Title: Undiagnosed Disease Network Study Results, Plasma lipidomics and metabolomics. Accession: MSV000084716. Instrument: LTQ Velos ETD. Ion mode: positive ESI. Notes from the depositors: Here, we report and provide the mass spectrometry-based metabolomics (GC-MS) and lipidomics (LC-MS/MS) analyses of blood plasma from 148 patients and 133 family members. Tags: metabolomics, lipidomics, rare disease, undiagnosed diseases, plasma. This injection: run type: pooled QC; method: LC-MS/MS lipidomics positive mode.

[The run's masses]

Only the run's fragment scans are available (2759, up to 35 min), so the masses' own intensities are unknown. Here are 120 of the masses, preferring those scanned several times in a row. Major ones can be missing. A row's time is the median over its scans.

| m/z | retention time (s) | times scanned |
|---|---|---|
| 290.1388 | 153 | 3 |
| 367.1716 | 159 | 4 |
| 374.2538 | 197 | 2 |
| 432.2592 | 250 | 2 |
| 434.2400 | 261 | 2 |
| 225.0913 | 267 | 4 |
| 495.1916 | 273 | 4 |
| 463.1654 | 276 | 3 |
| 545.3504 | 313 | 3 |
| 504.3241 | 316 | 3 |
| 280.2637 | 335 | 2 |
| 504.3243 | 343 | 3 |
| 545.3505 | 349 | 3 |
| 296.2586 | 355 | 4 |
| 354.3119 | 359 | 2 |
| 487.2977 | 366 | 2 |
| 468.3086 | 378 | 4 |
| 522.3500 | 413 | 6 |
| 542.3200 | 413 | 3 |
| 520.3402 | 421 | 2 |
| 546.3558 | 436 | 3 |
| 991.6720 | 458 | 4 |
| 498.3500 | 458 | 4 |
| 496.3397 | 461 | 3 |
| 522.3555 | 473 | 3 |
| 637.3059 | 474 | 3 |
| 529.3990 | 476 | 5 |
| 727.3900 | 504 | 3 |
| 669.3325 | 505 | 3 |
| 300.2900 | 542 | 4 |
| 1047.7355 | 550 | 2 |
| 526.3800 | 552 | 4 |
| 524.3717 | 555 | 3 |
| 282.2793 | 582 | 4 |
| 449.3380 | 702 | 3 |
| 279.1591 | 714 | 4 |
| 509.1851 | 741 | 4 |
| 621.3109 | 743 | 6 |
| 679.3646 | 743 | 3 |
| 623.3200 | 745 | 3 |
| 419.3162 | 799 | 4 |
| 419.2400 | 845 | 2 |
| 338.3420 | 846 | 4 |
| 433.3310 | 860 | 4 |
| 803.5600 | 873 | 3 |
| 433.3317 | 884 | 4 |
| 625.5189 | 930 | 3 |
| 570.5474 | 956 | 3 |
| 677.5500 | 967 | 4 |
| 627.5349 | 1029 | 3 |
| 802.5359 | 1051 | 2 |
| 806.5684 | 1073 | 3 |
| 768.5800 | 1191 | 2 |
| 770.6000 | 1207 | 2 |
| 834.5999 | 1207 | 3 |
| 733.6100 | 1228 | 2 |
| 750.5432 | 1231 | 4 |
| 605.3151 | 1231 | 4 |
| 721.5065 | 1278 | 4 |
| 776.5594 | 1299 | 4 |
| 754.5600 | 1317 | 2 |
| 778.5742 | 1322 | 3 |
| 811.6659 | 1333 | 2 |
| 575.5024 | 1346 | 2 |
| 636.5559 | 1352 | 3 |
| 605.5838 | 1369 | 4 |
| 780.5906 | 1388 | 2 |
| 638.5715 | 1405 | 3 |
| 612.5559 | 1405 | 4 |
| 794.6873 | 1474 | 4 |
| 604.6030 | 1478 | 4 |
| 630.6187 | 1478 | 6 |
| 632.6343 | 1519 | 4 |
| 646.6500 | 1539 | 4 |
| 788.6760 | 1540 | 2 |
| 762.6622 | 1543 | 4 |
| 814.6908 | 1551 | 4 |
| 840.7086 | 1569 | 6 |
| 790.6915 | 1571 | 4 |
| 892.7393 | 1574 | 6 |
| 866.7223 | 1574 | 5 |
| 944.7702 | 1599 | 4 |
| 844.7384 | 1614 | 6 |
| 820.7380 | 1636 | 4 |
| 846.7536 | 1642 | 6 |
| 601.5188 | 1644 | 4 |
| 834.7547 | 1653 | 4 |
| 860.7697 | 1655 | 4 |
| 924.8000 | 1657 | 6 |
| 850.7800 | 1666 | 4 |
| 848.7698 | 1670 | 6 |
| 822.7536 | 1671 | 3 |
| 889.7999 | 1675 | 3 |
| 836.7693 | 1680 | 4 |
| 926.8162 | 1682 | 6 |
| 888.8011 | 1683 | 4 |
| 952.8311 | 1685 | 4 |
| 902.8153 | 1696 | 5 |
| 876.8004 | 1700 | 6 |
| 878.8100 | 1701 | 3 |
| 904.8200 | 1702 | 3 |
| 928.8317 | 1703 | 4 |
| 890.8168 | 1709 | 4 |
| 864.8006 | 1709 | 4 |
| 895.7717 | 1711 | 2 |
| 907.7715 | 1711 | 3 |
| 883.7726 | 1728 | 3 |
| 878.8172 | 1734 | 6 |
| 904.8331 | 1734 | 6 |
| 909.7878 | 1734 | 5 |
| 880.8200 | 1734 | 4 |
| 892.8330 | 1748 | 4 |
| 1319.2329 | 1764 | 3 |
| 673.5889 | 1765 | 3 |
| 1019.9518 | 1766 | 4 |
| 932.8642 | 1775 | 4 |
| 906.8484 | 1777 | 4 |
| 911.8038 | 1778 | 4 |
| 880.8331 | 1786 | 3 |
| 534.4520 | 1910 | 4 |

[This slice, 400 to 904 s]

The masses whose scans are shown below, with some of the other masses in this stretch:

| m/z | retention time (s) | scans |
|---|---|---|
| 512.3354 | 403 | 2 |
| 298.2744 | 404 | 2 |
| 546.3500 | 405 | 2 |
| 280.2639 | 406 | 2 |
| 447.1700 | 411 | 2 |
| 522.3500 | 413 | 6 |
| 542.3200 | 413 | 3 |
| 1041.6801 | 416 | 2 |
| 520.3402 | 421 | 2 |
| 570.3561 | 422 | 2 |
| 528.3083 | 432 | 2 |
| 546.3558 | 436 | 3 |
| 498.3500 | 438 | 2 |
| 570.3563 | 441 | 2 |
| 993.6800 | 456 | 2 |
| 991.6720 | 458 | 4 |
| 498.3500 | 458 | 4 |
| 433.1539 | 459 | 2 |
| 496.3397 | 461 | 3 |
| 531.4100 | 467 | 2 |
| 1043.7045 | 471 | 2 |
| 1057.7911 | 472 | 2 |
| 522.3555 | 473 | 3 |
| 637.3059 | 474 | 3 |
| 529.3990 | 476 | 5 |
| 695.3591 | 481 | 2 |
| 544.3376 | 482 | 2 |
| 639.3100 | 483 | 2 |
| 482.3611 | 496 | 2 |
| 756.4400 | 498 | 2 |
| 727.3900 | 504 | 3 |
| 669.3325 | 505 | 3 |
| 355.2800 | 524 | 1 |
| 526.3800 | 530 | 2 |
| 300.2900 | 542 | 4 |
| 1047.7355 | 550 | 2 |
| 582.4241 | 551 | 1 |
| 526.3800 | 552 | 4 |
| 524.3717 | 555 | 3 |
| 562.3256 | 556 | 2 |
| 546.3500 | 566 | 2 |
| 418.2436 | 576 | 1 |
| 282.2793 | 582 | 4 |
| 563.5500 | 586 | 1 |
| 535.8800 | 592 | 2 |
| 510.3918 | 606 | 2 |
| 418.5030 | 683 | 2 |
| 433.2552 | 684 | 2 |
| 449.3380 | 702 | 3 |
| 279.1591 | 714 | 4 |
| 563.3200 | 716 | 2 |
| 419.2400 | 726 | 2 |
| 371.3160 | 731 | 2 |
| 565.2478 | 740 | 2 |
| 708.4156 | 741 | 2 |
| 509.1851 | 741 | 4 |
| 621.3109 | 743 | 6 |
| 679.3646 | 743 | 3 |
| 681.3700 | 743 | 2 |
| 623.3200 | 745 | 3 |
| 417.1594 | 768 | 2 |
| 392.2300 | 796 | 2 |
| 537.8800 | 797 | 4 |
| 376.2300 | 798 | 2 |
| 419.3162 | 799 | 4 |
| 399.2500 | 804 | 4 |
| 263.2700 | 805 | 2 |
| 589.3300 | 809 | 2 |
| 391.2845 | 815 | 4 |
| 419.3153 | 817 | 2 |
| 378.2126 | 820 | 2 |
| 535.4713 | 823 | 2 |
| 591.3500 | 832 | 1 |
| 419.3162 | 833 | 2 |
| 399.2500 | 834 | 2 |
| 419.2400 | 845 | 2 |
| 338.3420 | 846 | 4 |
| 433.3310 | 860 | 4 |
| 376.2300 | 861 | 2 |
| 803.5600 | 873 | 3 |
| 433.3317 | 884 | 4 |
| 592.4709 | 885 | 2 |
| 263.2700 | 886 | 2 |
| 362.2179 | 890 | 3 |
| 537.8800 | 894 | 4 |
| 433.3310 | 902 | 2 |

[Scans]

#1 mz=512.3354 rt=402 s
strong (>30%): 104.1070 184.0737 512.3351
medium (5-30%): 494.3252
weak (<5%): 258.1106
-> Tentatively the lipid LPC 16:0;O (C24H50NO8P, [M+H]+). Estimated probability 0.97.
Peaks: 104.1070 C5H14NO+; 184.0737 C5H15NO4P+; 258.1106 C8H21NO6P+; 494.3252 C24H49NO7P+ (H2O lost); 512.3351 C24H51NO8P+ (precursor)

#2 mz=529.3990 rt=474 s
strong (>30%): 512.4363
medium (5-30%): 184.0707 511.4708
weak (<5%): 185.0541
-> Best ion formula, uncertain: C32H53N2O4+. A better scan would help confirm this. Much of the strong signal is not assigned to this ion.

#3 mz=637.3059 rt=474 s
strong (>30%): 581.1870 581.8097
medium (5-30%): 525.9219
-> Best ion formula, uncertain: C33H51O8P2+. This ion alone may not settle the call. Much of the strong signal is not assigned to this ion.

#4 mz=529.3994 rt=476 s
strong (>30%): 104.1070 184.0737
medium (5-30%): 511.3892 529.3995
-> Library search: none. Formula candidates: C32H53N2O4+ 0.83; C25H58N2O7P+ 0.15. Top candidate: [M+H]+ of C32H52N2O4. Assuming C32H53N2O4+: fragment formulas: 511.3892 C32H51N2O3+, 104.1070 C5H14NO+. Neutral losses: H2O to 511.3892.

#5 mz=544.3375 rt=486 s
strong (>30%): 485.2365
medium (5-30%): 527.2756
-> Ion formula C26H52NNaO7P+; adduct and structure open. A better scan would help confirm this. Much of the strong signal is not assigned to this ion.

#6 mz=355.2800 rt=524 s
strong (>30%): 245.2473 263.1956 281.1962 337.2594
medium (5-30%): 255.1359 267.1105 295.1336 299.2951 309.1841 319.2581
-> Reads as siloxane background ion. A better scan would help confirm this. Estimated probability 0.93.

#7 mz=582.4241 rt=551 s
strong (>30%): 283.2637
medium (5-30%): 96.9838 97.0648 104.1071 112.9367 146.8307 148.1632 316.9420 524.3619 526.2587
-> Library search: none. Formula: undetermined. Fragments with one fitting formula: 104.1071 C5H14NO+, 97.0648 C6H9O+.

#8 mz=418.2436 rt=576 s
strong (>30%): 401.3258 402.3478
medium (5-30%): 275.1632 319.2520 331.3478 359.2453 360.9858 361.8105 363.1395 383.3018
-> Best ion formula, uncertain: C20H36NO8+. A better scan would help confirm this. Much of the strong signal is not assigned to this ion.

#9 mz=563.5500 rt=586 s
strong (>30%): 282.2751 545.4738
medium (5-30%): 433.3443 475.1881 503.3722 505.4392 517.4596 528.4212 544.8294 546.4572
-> Ion formula C36H71N2O2+; adduct and structure open. A better scan would help confirm this. Much of the strong signal is not assigned to this ion.

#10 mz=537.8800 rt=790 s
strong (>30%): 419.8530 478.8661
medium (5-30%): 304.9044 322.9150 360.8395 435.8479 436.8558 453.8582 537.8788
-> Reads as inorganic or metal-containing ion. Estimated probability 0.80.

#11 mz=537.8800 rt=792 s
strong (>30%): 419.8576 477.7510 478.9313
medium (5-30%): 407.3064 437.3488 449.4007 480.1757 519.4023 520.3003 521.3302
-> Best ion formula, uncertain: C21H10BrKNO5S2+. A better scan would help confirm this.

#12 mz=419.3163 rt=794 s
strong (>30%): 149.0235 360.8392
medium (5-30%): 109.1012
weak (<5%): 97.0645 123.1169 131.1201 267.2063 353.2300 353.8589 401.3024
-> Likely formula C26H42O4 ([M+H]+, ion C26H43O4+).

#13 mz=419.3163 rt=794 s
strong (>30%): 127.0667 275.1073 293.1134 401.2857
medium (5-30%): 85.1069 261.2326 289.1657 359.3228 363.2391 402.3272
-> Ion formula C26H43O4+; adduct and structure open. A better scan would help confirm this. Much of the strong signal is not assigned to this ion.

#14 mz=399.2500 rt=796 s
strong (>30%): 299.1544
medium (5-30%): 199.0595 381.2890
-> Ion formula C18H40O7P+; adduct and structure open. A better scan would help confirm this. Much of the strong signal is not assigned to this ion.

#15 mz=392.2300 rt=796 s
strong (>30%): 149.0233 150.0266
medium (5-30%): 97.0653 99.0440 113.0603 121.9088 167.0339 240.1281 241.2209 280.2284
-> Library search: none. Formula: undetermined. Fragments with one fitting formula: 113.0603 C6H9O2+, 99.0440 C5H7O2+, 97.0653 C6H9O+.

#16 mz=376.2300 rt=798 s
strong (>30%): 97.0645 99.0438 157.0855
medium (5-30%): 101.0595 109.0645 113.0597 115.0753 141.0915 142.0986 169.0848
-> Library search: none. Formula candidates: C16H35NNaO7+ 0.71. Top candidate: [M+Na]+ of C16H35NO7. Assuming C16H35NNaO7+: peaks explained: 157.0855 C8H13O3+, 141.0915 C8H13O2+, 115.0753 C6H11O2+, 113.0597 C6H9O2+, 109.0645 C7H9O+, 101.0595 C5H9O2+, 99.0438 C5H7O2+, 97.0645 C6H9O+.

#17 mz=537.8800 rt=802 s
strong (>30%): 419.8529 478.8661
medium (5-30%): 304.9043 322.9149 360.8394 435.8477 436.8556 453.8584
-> Reads as inorganic or metal-containing ion. Estimated probability 0.80.

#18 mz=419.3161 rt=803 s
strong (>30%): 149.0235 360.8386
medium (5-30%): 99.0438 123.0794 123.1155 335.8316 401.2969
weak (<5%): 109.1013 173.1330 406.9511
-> Ion formula C26H43O4+; adduct and structure open. A better scan would help confirm this.

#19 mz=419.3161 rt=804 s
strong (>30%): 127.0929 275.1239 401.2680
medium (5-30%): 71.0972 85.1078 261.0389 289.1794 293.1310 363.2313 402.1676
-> Ion formula C26H43O4+; adduct and structure open. A better scan would help confirm this. Much of the strong signal is not assigned to this ion.

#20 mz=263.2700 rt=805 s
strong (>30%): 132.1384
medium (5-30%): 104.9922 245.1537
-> Best ion formula, uncertain: C14H35N2O2+. Estimated probability 0.74.
Peaks: 132.1384 C7H18NO+ (C7H17NO lost)

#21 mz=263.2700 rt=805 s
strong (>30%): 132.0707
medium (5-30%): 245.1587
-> Best ion formula, uncertain: C14H35N2O2+. A better scan would help confirm this. Much of the strong signal is not assigned to this ion.

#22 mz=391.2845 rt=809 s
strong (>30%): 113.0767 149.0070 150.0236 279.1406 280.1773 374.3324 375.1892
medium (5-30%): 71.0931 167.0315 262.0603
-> Best ion formula, uncertain: C24H39O4+. A better scan would help confirm this. Much of the strong signal is not assigned to this ion.

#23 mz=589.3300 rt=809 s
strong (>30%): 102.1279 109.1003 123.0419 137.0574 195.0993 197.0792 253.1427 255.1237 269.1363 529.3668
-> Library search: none. Formula: undetermined. Fragments with one fitting formula: 102.1279 C6H16N+.

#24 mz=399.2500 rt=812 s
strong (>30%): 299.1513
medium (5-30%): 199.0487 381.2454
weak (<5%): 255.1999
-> Ion formula C18H40O7P+; adduct and structure open. A better scan would help confirm this. Much of the strong signal is not assigned to this ion.

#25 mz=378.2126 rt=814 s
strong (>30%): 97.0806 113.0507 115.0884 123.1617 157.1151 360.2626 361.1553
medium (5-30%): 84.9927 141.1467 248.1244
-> Best ion formula, uncertain: C17H32NO8+. A better scan would help confirm this.

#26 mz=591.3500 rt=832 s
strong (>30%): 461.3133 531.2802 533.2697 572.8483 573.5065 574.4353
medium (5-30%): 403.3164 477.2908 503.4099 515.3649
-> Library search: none. Formula: undetermined.

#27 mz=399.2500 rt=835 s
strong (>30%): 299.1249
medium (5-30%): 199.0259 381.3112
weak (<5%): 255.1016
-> [M+H]+ of C18H39O7P, probably Tri(butoxyethyl)phosphate, CCCCOCCOP(=O)(OCCOCCCC)OCCOCCCC. Estimated probability 0.85. Class: Organic phosphoric acids and derivatives. A better scan would help confirm this.
Peaks: 299.1249 C11H24O7P+ (C7H16 lost)
Ranked candidates for C18H39O7P [M+H]+: Tri(butoxyethyl)phosphate, CCCCOCCOP(=O)(OCCOCCCC)OCCOCCCC, p=85%; none of these, p=15%

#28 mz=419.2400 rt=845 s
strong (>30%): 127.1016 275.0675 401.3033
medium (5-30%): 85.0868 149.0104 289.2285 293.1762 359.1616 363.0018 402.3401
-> Best ion formula, uncertain: C22H36NaO6+. A better scan would help confirm this. Much of the strong signal is not assigned to this ion.

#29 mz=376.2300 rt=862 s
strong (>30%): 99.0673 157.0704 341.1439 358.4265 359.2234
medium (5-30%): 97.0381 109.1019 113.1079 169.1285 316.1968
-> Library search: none. Formula: undetermined. Fragments with one fitting formula: 113.1079 C6H13N2+, 109.1019 C8H13+.

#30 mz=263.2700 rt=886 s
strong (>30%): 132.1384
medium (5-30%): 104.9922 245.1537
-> Best ion formula, uncertain: C14H35N2O2+. Estimated probability 0.74.
Peaks: 132.1384 C7H18NO+ (C7H17NO lost)

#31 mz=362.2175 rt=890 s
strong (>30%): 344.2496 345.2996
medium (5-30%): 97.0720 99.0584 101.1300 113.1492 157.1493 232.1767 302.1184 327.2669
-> Ion formula C17H32NO7+; adduct and structure open. A better scan would help confirm this.

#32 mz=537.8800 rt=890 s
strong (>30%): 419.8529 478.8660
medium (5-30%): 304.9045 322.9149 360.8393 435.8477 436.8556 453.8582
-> Reads as inorganic or metal-containing ion. Estimated probability 0.80.

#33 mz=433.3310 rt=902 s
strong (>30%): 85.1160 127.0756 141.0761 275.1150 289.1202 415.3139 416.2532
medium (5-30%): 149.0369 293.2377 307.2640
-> Best ion formula, uncertain: C27H45O4+. Much of the strong signal is not assigned to this ion.

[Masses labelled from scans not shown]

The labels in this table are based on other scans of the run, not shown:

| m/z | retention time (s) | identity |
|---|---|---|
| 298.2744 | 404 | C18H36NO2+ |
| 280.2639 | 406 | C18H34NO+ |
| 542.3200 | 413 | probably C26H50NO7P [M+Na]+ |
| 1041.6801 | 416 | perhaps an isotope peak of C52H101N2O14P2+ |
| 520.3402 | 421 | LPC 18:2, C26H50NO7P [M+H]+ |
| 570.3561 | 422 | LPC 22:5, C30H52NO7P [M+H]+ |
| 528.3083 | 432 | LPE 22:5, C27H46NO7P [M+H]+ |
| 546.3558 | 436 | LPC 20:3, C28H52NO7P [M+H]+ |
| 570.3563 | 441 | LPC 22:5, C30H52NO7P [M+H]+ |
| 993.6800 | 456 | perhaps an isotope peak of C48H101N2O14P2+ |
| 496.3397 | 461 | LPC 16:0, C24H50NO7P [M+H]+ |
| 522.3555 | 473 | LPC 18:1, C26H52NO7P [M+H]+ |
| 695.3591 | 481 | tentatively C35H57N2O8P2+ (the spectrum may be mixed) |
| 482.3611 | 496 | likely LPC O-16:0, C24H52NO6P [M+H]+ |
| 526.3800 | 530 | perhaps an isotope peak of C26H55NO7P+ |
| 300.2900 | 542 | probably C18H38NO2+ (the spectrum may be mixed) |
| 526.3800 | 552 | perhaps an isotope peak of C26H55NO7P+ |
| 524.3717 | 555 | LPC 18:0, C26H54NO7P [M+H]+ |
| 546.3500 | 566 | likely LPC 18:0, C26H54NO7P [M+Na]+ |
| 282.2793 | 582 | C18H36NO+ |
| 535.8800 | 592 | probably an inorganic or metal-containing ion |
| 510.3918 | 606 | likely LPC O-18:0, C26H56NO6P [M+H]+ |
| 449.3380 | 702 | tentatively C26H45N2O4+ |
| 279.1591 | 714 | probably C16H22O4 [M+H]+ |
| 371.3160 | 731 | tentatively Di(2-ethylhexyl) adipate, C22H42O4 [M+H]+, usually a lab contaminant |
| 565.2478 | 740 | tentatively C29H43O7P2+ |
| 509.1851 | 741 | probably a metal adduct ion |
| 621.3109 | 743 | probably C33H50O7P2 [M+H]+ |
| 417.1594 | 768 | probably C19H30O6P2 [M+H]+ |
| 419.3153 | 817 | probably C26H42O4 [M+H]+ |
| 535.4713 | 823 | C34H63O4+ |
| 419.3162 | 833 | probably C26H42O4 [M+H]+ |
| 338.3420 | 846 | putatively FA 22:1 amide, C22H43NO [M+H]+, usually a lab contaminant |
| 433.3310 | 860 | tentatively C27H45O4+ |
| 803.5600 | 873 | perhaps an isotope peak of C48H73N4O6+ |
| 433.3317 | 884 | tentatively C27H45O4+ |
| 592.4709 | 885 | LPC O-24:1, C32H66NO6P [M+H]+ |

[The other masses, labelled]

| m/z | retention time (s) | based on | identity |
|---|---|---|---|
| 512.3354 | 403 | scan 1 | tentatively LPC 16:0;O, C24H50NO8P [M+H]+ |
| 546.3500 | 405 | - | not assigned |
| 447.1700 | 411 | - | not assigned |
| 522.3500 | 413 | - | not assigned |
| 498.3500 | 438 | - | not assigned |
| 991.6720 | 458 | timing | probably [2M+H]+ of the molecule that gives 496.3397 (LPC 16:0) |
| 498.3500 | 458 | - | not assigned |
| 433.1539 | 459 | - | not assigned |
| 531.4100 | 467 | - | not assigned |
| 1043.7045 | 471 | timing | probably [2M+H]+ of the molecule that gives 522.3555 (LPC 18:1) |
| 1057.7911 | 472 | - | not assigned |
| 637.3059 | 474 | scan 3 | tentatively C33H51O8P2+ (the spectrum may be mixed) |
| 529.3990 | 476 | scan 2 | tentatively C32H53N2O4+ (the spectrum may be mixed) |
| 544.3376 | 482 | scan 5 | probably C26H52NNaO7P+ (the spectrum may be mixed) |
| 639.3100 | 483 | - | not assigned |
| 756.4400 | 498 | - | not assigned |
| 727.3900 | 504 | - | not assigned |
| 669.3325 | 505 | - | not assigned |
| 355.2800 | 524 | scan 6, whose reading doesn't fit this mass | not assigned |
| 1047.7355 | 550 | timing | probably [2M+H]+ of the molecule that gives 524.3717 (LPC 18:0) |
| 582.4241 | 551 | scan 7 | not assigned |
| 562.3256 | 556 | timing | probably [M+K]+ of the molecule that gives 524.3717 (LPC 18:0) |
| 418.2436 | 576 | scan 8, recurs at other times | tentatively C20H36NO8+ (the spectrum may be mixed) (perhaps background, or a peak's tail) |
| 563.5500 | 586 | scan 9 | probably C36H71N2O2+ (the spectrum may be mixed) |
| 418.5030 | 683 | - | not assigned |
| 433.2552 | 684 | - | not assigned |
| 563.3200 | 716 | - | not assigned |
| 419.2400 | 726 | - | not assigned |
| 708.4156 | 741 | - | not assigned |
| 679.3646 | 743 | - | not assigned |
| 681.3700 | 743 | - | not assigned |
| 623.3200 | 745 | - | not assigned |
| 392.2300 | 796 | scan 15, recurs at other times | not assigned (perhaps background, or a peak's tail) |
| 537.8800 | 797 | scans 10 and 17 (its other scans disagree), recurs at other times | probably an inorganic or metal-containing ion (perhaps background, or a peak's tail) |
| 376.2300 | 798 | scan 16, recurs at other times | not assigned (perhaps background, or a peak's tail) |
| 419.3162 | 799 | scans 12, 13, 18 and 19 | probably C26H42O4 [M+H]+ |
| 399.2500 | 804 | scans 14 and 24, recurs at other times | probably C18H40O7P+ (the spectrum may be mixed) (perhaps background, or a peak's tail) |
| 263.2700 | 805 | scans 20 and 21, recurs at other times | tentatively C14H35N2O2+ (perhaps background, or a peak's tail) |
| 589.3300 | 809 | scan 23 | not assigned |
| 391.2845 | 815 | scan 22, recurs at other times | tentatively C24H39O4+ (the spectrum may be mixed) (perhaps background, or a peak's tail) |
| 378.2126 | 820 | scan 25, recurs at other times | tentatively C17H32NO8+ (perhaps background, or a peak's tail) |
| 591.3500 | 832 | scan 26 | not assigned |
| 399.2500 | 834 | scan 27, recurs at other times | likely Tri(butoxyethyl)phosphate, C18H39O7P [M+H]+, usually a lab contaminant (perhaps background, or a peak's tail) |
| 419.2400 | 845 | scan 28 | tentatively C22H36NaO6+ (the spectrum may be mixed) |
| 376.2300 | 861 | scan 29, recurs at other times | not assigned (perhaps background, or a peak's tail) |
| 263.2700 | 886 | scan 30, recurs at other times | tentatively C14H35N2O2+ (perhaps background, or a peak's tail) |
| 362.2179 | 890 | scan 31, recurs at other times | probably C17H32NO7+ (perhaps background, or a peak's tail) |
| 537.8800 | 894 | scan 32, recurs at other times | probably an inorganic or metal-containing ion (perhaps background, or a peak's tail) |
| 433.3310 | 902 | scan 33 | tentatively C27H45O4+ (the spectrum may be mixed) |

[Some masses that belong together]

- At 461 s, 2 masses probably come from one molecule, LPC 16:0 (C24H50NO7P): 496.3397 [M+H]+ and 991.6720 [2M+H]+.
- At 473 s, 2 masses probably come from one molecule, LPC 18:1 (C26H52NO7P): 522.3555 [M+H]+ and 1043.7045 [2M+H]+.
- At 555 s, 3 masses probably come from one molecule, LPC 18:0 (C26H54NO7P): 524.3717 [M+H]+, 562.3256 [M+K]+ and 1047.7355 [2M+H]+.